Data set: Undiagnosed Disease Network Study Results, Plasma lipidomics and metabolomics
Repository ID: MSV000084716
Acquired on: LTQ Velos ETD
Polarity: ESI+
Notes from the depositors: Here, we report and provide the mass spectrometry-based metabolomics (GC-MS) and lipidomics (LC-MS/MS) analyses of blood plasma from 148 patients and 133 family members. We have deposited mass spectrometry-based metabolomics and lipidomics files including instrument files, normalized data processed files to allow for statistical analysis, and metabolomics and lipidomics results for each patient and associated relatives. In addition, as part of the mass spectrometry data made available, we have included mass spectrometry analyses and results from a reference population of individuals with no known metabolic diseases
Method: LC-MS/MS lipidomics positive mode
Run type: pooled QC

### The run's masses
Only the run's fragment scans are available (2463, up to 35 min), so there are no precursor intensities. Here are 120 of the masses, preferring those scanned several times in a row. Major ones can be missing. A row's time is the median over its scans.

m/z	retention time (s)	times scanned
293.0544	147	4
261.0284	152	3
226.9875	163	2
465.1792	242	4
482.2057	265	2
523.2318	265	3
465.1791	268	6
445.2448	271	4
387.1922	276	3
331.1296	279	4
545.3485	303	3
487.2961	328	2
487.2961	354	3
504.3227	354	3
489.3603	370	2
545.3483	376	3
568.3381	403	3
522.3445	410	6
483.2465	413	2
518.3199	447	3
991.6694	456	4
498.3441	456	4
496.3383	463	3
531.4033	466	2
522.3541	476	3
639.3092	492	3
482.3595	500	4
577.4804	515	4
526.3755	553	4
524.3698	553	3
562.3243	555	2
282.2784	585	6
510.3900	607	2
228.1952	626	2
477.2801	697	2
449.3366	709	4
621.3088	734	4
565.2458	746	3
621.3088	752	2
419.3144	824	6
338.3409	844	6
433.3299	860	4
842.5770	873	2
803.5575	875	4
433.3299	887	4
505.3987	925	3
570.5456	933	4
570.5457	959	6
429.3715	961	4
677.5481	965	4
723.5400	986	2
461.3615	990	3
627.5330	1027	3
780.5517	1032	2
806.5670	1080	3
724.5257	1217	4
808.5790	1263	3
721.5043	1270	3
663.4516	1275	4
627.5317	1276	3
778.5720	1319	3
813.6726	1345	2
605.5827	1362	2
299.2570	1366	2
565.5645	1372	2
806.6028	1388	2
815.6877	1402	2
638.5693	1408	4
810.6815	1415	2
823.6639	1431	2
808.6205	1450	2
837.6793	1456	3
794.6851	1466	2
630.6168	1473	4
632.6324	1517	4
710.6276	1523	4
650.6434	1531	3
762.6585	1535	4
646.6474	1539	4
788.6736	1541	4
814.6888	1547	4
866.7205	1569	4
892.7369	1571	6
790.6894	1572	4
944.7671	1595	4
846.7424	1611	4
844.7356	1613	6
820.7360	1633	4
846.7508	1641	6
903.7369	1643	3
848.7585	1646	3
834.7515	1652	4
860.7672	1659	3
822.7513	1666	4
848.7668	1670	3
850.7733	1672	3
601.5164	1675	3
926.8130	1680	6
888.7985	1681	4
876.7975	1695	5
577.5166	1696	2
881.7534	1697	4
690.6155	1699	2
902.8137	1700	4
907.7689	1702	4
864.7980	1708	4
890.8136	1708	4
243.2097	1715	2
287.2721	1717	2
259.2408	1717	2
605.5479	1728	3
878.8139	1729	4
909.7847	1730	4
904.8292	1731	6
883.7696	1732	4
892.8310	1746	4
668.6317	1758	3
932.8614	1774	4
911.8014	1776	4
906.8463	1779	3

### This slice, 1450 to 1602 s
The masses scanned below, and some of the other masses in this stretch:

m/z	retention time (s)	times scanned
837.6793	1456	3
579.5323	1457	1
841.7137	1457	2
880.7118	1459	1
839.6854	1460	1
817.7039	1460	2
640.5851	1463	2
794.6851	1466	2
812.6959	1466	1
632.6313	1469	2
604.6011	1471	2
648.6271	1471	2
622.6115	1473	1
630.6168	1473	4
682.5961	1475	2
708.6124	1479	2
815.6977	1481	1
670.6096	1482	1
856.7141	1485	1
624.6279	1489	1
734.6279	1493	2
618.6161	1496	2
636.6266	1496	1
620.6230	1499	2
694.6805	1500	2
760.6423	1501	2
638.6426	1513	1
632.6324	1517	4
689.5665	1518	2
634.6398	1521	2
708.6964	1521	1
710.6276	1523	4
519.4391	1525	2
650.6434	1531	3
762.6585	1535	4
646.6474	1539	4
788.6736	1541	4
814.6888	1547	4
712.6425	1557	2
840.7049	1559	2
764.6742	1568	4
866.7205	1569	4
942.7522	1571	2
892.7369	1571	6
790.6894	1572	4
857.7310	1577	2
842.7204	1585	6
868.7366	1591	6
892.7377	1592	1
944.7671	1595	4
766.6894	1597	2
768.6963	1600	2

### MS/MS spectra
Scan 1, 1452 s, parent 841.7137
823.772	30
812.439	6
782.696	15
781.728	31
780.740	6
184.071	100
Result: Ion formula probably C49H98N2O6P+. This scan alone may not settle the call.

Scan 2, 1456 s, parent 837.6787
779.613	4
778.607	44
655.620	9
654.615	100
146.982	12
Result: Neutral losses: C3H9N to 778.607. Likely the lipid SM 42:1;O2 (C47H95N2O6P, [M+Na]+). Estimated probability 0.82.

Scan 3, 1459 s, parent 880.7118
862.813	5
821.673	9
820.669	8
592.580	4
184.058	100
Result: Ion formula probably C52H99NO7P+. This scan alone may not settle the call.

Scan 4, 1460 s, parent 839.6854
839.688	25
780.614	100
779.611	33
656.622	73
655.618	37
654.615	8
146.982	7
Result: Neutral losses: C3H9N to 780.614. Ion formula probably C47H95N2NaO6P+. The selected precursor is its M+2 isotope peak.

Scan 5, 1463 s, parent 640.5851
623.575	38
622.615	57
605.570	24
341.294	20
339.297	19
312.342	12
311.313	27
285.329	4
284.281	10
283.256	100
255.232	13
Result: Ion formula probably C39H78NO5+. Much of the strong signal is not assigned to this ion.

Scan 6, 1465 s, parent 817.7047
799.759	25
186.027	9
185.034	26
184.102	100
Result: Ion formula probably C47H96N2O6P+. The selected precursor is its M+2 isotope peak.

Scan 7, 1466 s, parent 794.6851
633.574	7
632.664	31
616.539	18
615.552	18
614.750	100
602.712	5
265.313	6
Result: The ion is C48H92NO7+. This scan alone may not settle the call. Much of the strong signal is not assigned to this ion.

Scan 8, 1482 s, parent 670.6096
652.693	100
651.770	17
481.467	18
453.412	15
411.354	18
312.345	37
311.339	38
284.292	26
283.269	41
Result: Ion formula probably C42H81NNaO3+. This ion alone may not settle the call.

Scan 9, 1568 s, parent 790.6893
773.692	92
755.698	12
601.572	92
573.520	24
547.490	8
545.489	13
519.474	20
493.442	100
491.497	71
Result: The ion is C49H92NO6+. This scan alone may not settle the call.

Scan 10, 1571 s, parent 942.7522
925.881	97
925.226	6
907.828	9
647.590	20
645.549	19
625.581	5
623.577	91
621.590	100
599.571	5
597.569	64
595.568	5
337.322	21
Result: Ion formula probably C61H100NO6+.

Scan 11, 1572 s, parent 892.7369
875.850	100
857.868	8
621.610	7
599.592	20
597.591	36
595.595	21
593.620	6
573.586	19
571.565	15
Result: Ion formula probably C57H98NO6+.

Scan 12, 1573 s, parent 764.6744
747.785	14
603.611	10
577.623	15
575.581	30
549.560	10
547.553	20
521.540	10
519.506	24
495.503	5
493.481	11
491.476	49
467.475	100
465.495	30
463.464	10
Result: The ion is C47H90NO6+. This scan alone may not settle the call. Much of the strong signal is not assigned to this ion.

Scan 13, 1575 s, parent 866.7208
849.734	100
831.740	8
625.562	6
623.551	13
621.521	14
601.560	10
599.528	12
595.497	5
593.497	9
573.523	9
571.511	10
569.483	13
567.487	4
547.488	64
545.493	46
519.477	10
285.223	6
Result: The ion is C55H96NO6+. This scan alone may not settle the call.

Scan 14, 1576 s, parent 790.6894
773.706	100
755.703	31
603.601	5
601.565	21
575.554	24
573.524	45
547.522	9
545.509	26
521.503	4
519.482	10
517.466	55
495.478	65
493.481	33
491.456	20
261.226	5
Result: Ion formula probably C49H92NO6+.

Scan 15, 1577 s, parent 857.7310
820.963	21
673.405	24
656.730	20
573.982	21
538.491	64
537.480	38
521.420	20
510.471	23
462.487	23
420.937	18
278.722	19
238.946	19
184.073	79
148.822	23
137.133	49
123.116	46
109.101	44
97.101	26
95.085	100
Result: Low-mass fragments fit 137.133 C10H17+, 123.116 C9H15+, 109.101 C8H13+, 97.101 C7H13+, 95.085 C7H11+.

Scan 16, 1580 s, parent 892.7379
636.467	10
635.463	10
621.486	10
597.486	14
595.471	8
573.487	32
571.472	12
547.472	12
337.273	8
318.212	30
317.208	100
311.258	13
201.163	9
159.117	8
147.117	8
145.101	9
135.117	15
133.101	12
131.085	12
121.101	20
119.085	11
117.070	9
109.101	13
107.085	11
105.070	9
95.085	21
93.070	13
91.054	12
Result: The ion is C57H98NO6+. Estimated probability 0.91. Likely class: Glycerolipids.

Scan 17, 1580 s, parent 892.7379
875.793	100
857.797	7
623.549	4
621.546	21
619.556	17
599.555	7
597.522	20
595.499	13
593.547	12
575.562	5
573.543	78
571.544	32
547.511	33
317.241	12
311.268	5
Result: Ion formula probably C57H98NO6+. This scan alone may not settle the call. Estimated probability 0.76.

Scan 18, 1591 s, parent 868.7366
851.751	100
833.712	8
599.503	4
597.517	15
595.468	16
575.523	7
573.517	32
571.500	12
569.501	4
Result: Ion formula probably C55H98NO6+. Much of the strong signal is not assigned to this ion.

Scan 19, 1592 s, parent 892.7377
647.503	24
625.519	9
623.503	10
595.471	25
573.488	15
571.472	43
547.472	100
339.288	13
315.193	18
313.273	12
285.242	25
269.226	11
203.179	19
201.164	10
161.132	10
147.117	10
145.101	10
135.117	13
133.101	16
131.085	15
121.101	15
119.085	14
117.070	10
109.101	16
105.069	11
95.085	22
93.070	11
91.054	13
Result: triacylglycerol; TG 54:8; C57H94O6; [M+NH4]+.

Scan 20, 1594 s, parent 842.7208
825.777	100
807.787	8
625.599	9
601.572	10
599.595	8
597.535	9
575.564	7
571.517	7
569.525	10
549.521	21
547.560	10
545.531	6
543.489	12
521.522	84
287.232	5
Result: Ion formula probably C53H96NO6+. Much of the strong signal is not assigned to this ion.

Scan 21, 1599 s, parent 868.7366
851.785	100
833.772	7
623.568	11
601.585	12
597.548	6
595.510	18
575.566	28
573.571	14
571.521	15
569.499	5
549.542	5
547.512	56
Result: The ion is C55H98NO6+. This scan alone may not settle the call.

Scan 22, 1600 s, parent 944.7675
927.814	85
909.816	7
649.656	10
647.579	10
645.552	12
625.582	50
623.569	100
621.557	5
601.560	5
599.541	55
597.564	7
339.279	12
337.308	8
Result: Ion formula probably C61H102NO6+. This scan alone may not settle the call.

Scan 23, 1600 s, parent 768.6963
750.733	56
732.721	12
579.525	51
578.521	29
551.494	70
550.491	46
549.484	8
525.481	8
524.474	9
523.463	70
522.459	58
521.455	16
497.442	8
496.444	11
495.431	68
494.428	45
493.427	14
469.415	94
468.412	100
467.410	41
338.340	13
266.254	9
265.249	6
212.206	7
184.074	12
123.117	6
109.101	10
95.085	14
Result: Ion formula probably C47H92NO6+. The selected precursor is its M+2 isotope peak.

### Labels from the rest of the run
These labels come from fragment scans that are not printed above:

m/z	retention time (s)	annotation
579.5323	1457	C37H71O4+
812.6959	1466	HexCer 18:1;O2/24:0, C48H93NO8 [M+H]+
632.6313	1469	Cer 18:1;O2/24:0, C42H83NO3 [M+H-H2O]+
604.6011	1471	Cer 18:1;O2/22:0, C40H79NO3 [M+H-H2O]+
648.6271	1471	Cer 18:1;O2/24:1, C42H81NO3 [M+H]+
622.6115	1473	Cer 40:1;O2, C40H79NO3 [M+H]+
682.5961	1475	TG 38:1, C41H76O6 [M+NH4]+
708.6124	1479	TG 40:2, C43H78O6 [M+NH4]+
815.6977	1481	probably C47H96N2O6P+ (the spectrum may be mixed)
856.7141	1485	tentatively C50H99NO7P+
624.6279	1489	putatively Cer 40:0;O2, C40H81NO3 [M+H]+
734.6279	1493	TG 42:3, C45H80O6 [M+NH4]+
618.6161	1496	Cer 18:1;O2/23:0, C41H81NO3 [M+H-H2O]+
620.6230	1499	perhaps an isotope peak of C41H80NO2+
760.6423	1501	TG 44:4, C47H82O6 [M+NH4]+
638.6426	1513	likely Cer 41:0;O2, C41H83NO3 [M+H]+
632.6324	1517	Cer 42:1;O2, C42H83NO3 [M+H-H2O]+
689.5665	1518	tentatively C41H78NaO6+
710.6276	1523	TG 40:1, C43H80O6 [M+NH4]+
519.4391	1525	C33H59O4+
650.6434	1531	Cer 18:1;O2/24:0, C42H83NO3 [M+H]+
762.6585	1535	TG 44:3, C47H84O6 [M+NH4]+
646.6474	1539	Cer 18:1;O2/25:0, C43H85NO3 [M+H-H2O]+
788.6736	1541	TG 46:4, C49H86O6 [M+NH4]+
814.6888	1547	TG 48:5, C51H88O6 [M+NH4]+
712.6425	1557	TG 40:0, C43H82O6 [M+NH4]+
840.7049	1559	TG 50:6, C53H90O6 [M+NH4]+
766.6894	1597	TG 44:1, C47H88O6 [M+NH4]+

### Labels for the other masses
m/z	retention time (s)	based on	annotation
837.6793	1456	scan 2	likely SM 42:1;O2, C47H95N2O6P [M+Na]+
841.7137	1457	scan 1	tentatively C49H98N2O6P+
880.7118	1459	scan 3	tentatively C52H99NO7P+
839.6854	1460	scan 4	perhaps an isotope peak of C47H95N2NaO6P+
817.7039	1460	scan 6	perhaps an isotope peak of C47H96N2O6P+
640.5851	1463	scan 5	tentatively C39H78NO5+ (the spectrum may be mixed)
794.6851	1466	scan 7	probably C48H92NO7+ (the spectrum may be mixed)
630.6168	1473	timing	probably [M+H-H2O]+ of the molecule that gives 648.6271 (Cer 18:1;O2/24:1)
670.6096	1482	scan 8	tentatively C42H81NNaO3+
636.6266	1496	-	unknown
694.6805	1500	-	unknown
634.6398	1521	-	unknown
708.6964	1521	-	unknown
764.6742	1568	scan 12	probably C47H90NO6+ (the spectrum may be mixed)
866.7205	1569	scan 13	probably C55H96NO6+
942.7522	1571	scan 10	tentatively C61H100NO6+
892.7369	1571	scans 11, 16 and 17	tentatively C57H98NO6+
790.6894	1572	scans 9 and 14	probably C49H92NO6+
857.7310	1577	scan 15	unknown
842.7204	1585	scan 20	tentatively C53H96NO6+ (the spectrum may be mixed)
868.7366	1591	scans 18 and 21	tentatively C55H98NO6+ (the spectrum may be mixed)
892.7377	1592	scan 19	TG 54:8, C57H94O6 [M+NH4]+
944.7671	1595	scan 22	tentatively C61H102NO6+
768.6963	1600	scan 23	perhaps an isotope peak of C47H92NO6+

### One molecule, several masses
- At 1471 s, 2 masses probably come from one molecule, Cer 18:1;O2/24:1 (C42H81NO3): 648.6271 [M+H]+ and 630.6168 [M+H-H2O]+.